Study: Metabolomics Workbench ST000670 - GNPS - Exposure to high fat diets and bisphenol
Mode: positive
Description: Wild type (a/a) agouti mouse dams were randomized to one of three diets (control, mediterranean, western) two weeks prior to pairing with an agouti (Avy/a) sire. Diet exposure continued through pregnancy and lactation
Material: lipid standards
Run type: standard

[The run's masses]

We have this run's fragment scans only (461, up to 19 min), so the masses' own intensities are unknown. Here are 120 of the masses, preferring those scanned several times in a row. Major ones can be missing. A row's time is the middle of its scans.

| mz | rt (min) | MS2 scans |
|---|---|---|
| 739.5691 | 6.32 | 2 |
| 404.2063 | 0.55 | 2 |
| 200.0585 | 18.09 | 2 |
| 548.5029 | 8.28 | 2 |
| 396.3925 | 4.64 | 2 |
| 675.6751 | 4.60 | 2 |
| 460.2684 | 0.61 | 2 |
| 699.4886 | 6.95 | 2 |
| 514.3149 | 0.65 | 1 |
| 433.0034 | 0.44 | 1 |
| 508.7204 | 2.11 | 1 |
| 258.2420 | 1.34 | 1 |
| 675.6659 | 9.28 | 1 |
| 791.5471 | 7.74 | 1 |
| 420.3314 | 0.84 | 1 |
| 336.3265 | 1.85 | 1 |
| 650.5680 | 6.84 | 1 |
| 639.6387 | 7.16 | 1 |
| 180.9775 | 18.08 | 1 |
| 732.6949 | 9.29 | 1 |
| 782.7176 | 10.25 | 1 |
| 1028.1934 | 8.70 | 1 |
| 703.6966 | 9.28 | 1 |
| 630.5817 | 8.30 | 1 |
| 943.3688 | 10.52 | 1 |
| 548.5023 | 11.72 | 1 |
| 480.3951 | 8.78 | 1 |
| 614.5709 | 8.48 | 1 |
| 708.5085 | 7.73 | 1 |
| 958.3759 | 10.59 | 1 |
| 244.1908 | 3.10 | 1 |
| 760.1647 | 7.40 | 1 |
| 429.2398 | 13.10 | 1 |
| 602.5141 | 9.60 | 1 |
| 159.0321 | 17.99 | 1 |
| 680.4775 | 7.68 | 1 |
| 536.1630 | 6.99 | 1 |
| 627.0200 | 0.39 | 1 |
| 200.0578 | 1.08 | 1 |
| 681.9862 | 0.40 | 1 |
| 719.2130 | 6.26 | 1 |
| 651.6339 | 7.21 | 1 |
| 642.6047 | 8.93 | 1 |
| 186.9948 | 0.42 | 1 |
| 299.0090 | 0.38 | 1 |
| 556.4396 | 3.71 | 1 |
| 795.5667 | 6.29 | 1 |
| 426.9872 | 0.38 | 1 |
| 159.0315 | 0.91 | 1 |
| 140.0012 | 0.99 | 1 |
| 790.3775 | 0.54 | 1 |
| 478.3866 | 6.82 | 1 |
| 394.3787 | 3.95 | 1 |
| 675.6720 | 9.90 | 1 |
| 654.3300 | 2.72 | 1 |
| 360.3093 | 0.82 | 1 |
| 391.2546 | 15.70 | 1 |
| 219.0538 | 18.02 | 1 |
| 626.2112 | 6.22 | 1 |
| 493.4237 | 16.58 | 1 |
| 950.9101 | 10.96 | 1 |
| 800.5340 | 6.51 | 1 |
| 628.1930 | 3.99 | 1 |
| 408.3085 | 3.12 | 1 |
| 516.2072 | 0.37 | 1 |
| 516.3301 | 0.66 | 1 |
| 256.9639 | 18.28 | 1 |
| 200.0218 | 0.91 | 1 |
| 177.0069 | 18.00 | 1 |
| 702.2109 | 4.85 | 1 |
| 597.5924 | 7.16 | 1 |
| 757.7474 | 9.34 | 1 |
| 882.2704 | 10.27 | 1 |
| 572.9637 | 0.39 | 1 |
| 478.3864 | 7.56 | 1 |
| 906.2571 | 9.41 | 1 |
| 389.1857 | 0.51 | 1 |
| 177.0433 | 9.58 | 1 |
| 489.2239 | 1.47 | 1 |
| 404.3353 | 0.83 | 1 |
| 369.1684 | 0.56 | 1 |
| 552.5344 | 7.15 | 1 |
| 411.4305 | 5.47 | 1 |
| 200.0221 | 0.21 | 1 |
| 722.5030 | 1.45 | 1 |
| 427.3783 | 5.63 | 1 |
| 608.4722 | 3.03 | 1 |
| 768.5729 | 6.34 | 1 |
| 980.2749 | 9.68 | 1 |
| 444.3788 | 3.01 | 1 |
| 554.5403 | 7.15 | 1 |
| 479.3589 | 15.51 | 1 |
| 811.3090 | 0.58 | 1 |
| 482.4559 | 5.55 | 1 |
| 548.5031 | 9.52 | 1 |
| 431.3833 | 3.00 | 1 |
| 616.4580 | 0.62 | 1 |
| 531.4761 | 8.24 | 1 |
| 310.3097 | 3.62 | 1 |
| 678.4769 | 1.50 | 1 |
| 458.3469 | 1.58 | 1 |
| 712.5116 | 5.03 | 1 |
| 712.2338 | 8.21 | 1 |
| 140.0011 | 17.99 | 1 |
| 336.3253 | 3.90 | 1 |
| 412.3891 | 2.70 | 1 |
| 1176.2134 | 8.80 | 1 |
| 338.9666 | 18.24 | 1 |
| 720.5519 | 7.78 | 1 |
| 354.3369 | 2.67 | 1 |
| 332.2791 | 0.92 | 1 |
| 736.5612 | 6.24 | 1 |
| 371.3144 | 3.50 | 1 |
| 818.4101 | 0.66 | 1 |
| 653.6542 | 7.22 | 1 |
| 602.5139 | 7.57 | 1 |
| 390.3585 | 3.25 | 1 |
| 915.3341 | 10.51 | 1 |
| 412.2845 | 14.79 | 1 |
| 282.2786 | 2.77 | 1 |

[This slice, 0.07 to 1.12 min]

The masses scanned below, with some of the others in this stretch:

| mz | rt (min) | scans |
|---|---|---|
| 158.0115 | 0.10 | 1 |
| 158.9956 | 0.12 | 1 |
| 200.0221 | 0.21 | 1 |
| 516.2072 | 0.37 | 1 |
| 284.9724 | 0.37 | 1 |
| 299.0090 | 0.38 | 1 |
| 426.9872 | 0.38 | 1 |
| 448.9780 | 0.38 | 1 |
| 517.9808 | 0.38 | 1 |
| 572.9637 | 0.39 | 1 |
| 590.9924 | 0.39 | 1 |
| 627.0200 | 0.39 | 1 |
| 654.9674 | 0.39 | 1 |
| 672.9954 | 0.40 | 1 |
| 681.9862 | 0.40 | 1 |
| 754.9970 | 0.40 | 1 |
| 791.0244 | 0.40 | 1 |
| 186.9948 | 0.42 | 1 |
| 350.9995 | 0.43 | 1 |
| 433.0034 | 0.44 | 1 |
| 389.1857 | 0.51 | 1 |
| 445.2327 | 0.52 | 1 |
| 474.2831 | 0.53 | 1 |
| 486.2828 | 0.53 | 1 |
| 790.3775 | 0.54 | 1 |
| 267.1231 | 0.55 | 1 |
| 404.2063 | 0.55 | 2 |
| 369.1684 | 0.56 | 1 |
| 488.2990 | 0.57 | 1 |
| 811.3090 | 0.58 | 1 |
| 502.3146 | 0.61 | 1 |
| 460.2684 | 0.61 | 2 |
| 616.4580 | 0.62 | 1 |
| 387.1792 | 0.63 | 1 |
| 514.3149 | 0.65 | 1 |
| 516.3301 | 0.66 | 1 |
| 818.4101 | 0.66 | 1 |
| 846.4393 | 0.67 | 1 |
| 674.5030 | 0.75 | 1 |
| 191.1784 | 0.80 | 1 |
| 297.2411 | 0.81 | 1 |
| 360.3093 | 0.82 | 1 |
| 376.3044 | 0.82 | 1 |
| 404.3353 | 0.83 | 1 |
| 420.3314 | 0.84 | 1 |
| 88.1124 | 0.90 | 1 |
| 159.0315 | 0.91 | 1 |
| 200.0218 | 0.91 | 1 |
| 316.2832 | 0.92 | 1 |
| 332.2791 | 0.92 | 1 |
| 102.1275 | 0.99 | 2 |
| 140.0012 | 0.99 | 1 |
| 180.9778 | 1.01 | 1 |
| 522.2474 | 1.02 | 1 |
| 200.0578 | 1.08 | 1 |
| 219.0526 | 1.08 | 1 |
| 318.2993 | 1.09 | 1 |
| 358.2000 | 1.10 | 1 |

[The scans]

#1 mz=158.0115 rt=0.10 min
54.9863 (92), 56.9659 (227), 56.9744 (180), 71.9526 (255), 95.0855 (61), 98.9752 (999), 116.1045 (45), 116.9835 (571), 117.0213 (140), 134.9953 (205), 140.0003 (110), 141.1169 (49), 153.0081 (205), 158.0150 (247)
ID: Likely calcium adduct ion: CaC4H8NO3+.

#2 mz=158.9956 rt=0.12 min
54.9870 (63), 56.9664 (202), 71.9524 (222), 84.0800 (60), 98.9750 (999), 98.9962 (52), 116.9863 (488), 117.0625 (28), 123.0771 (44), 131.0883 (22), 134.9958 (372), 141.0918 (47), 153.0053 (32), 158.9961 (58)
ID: Likely inorganic or metal-containing ion.

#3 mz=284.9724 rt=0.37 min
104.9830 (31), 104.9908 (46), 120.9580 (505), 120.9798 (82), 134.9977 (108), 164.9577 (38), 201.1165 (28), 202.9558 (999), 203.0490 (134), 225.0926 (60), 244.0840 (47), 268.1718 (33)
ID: Likely inorganic or metal-containing ion. A better scan would help confirm this.

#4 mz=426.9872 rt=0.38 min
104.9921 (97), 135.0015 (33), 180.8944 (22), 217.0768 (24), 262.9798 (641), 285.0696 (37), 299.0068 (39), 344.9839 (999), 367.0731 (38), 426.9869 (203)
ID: Likely inorganic or metal-containing ion.

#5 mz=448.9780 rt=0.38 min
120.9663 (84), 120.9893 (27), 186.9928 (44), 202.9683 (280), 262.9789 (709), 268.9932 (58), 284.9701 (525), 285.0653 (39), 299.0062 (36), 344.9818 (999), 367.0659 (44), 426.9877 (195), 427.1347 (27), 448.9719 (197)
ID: Likely inorganic or metal-containing ion. A better scan would help confirm this.

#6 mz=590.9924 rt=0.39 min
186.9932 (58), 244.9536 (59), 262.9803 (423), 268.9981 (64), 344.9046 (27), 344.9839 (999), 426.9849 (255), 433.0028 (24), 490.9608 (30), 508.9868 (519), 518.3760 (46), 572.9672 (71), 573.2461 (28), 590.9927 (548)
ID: Likely inorganic or metal-containing ion.

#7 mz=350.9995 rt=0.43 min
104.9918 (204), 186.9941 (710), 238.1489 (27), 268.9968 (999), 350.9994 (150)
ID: Likely salt cluster ion: C8H12O8Na5+.

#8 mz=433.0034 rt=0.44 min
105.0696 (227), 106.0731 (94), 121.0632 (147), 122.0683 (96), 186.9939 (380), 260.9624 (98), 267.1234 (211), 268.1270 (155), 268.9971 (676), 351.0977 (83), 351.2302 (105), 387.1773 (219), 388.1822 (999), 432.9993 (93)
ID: Likely salt cluster ion: C10H15O10Na6+. A better scan would help confirm this.

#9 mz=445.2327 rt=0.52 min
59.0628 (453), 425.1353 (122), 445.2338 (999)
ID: Tentative composition C24H33N2O6+. This ion alone may not settle the call.

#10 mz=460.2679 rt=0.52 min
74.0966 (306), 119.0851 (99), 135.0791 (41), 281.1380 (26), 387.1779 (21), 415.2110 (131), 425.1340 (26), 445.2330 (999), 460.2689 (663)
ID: Losses from the precursor: C2H7N to 415.2110. Small ions: 119.0851 C9H11+, 74.0966 C4H12N+.

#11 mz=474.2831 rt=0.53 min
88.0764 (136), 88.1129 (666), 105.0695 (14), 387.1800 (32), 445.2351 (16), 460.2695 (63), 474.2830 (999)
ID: Ranked ion formulas (unconfirmed): C27H40NO6+, score 0.48. Small ions: 88.1129 C5H14N+, 88.0764 C4H10NO+.

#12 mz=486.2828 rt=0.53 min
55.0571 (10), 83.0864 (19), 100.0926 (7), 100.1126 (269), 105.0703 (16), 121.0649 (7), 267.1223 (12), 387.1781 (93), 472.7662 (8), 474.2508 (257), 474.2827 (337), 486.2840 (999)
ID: Small ions: 100.1126 C6H14N+, 83.0864 C6H11+.

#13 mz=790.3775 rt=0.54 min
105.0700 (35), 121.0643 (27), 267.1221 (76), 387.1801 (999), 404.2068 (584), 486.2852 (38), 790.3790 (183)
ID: Tentatively Cc1ccc(C2OC3COC(c4ccc(C)cc4)OC3C(C(O)CO)O2)cc1 (C22H26O6, [2M+NH4]+). This ion alone may not settle the call.
Peak assignments: 267.1221 C14H19O5+ | 387.1801 C22H27O6+ | 404.2068 C22H30NO6+ | 790.3790 C44H56NO12+ precursor

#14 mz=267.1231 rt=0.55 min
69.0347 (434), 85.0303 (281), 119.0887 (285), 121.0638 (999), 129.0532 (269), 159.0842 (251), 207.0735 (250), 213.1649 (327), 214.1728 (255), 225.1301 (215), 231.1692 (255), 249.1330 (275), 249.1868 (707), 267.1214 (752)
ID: No confident match or formula.

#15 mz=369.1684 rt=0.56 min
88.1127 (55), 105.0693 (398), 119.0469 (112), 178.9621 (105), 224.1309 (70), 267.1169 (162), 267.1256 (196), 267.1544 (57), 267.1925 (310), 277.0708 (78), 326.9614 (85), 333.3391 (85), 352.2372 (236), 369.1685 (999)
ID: Comes out with scan 13, and the two masses fit one molecule, C22H26O6, as [2M+NH4]+ there and [M+H-H2O]+ here. The ion is then C22H25O5+.

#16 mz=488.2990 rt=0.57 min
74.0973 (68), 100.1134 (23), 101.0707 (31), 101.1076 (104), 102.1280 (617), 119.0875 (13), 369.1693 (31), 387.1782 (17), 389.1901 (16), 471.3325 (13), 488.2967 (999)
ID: Small ions: 102.1280 C6H16N+, 101.1076 C5H13N2+, 74.0973 C4H12N+.

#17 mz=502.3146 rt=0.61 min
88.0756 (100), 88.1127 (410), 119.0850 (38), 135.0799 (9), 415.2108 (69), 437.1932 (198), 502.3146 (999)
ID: Small ions: 119.0850 C9H11+, 88.1127 C5H14N+, 88.0756 C4H10NO+.

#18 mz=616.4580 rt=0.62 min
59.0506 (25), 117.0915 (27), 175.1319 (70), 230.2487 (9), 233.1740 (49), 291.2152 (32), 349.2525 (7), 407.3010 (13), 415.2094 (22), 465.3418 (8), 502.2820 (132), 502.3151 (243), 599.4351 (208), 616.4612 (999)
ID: Tentative composition C30H66NO11+. A better scan would help confirm this.

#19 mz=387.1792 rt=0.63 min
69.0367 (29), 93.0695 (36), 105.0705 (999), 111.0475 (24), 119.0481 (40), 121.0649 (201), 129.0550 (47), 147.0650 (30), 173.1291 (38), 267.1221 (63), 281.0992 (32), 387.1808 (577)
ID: Likely formula C22H26O6 ([M+H]+, ion C22H27O6+).
Chance of each structure for C22H26O6 [M+H]+: 51% Cc1ccc(C2OC3COC(c4ccc(C)cc4)OC3C(C(O)CO)O2)cc1 | 5% Cc1ccc(C2OCC(C3OC(c4ccc(C)cc4)OC3C(O)CO)O2)cc1 | 4% Cc1ccc(C2OCC(C(O)C(O)C3COC(c4ccc(C)cc4)O3)O2)cc1 | 40% not listed
Peak assignments: 105.0705 C8H9+ | 121.0649 C8H9O+ | 129.0550 C6H9O3+ | 267.1221 C14H19O5+ | 387.1808 C22H27O6+ precursor

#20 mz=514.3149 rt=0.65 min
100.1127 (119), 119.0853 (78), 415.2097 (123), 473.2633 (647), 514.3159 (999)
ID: Small ions: 119.0853 C9H11+, 100.1127 C6H14N+.

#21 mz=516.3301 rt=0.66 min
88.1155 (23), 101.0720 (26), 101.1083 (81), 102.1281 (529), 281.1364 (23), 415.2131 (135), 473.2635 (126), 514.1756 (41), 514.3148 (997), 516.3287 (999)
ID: Ranked ion formulas (unconfirmed): C30H46NO6+, score 0.48. Small ions: 102.1281 C6H16N+.

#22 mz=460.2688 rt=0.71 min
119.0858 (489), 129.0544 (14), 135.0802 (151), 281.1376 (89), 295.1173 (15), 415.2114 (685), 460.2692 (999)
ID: Tentative composition C26H38NO6+.
Peak assignments: 119.0858 C9H11+ | 135.0802 C9H11O+ | 281.1376 C15H21O5+ | 415.2114 C24H31O6+ (C2H7N lost) | 460.2692 C26H38NO6+ precursor

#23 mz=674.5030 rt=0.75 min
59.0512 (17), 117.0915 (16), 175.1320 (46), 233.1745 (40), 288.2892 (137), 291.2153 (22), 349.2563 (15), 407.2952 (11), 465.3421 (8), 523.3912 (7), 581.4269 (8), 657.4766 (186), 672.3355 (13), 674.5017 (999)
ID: Tentative composition C33H72NO12+. A better scan would help confirm this.
Peak assignments: 117.0915 C6H13O2+ | 175.1320 C9H19O3+ | 233.1745 C12H25O4+ | 288.2892 C17H38NO2+ | 291.2153 C15H31O5+ | 349.2563 C18H37O6+ | 581.4269 C30H61O10+ | 657.4766 C33H69O12+ (NH3 lost) | 674.5017 C33H72NO12+ precursor

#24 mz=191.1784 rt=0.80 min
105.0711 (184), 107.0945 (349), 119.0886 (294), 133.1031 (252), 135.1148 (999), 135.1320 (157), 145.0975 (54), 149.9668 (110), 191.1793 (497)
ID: Ion formula C14H23+; adduct and structure open. A better scan would help confirm this. Some main peaks are unassigned, so the spectrum may be mixed.

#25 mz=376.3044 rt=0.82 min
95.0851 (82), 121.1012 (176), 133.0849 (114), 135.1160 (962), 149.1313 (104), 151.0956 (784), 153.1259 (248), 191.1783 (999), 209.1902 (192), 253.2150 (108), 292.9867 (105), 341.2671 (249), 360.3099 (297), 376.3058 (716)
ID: Tentative composition C20H42NO5+.
Peak assignments: 95.0851 C7H11+ | 121.1012 C9H13+ | 135.1160 C10H15+ | 149.1313 C11H17+ | 151.0956 C6H15O4+ | 191.1783 C14H23+ | 341.2671 C20H37O4+ (H2O + NH3 lost) | 376.3058 C20H42NO5+ precursor

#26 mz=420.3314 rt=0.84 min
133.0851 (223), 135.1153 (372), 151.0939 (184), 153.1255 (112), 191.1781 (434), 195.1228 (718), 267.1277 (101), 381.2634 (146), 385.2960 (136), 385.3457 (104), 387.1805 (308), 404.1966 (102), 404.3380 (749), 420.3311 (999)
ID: Ranked ion formulas (unconfirmed): C22H46NO6+, score 0.48. Losses from the precursor: H2O + NH3 to 385.2960.

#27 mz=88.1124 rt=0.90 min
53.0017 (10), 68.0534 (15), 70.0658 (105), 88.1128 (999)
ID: Ion formula C5H14N+; adduct and structure open.

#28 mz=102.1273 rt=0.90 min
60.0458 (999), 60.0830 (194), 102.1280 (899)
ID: Tentative composition C6H16N+.

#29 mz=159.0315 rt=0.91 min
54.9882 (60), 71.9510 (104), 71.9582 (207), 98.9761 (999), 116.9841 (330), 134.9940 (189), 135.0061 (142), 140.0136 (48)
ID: Likely inorganic or metal-containing ion.

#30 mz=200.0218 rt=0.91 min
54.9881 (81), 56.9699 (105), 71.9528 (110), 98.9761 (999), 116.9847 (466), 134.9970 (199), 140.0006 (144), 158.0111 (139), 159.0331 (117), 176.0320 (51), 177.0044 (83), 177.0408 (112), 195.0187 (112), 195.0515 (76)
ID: Likely calcium adduct ion: CaC6H10NO4+.

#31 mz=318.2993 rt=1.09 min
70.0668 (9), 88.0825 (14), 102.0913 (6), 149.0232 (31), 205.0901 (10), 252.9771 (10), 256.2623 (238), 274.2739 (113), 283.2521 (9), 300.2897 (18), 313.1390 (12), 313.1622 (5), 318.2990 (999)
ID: Ion formula C18H40NO3+; adduct and structure open.
Peak assignments: 256.2623 C16H34NO+ (C2H6O2 lost) | 274.2739 C16H36NO2+ (C2H4O lost) | 300.2897 C18H38NO2+ (H2O lost) | 318.2990 C18H40NO3+ precursor

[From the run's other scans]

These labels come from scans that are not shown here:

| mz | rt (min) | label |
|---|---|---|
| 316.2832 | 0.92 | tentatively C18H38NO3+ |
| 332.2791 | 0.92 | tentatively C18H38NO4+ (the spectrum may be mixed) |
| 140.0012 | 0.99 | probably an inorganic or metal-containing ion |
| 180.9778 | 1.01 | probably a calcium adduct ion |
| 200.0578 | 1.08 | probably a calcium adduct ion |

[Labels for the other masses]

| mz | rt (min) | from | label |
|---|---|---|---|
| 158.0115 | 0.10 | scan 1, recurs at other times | probably a calcium adduct ion (perhaps background, or a peak's tail) |
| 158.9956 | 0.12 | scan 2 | probably an inorganic or metal-containing ion |
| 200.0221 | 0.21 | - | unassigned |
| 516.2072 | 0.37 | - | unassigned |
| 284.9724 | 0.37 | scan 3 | probably an inorganic or metal-containing ion |
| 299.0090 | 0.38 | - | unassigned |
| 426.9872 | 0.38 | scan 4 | probably an inorganic or metal-containing ion |
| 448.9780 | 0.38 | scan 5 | probably an inorganic or metal-containing ion |
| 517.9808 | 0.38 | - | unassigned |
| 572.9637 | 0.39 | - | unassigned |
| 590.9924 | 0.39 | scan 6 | probably an inorganic or metal-containing ion |
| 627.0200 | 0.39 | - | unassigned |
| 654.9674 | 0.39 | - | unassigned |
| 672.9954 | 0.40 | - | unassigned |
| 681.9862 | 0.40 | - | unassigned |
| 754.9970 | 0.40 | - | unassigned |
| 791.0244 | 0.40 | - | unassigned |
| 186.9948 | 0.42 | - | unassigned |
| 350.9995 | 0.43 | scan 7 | probably a salt cluster ion |
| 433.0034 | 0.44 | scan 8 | probably a salt cluster ion |
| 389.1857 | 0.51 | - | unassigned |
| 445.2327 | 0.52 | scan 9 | tentatively C24H33N2O6+ |
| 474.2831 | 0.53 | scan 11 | unassigned |
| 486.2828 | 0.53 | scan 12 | unassigned |
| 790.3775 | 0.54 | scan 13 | tentatively Cc1ccc(C2OC3COC(c4ccc(C)cc4)OC3C(C(O)CO)O2)cc1, C22H26O6 [2M+NH4]+ |
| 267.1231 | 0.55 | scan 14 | unassigned |
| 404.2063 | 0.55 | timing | probably [M+NH4]+ of the molecule that gives 790.3775 (C22H26O6) |
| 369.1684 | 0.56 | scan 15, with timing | probably [M+H-H2O]+ of the molecule that gives 790.3775 (C22H26O6) |
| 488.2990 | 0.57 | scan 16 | unassigned |
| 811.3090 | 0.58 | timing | probably [2M+K]+ of the molecule that gives 790.3775 (C22H26O6) |
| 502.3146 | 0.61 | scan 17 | unassigned |
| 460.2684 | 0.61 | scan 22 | tentatively C26H38NO6+ |
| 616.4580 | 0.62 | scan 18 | tentatively C30H66NO11+ |
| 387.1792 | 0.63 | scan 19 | probably C22H26O6 [M+H]+ |
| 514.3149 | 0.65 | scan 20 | unassigned |
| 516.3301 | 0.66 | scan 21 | unassigned |
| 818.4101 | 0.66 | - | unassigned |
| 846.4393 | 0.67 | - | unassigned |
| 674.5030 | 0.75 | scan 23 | tentatively C33H72NO12+ |
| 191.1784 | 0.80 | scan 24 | probably C14H23+ (the spectrum may be mixed) |
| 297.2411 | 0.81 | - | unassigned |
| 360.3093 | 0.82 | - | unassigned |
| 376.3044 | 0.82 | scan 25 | tentatively C20H42NO5+ |
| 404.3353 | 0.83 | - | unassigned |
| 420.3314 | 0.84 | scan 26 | unassigned |
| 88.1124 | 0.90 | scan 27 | probably C5H14N+ |
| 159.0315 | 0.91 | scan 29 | probably an inorganic or metal-containing ion |
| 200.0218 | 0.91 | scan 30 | probably a calcium adduct ion |
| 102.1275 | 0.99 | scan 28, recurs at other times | tentatively C6H16N+ (perhaps background, or a peak's tail) |
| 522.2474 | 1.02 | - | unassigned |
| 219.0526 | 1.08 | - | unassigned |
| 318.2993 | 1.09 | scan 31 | C18H40NO3+ |
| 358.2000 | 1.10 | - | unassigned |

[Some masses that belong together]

- At 0.54 min, 4 masses probably come from one molecule, tentatively Cc1ccc(C2OC3COC(c4ccc(C)cc4)OC3C(C(O)CO)O2)cc1 (C22H26O6): 790.3775 [2M+NH4]+, 404.2063 [M+NH4]+, 369.1684 [M+H-H2O]+ and 811.3090 [2M+K]+.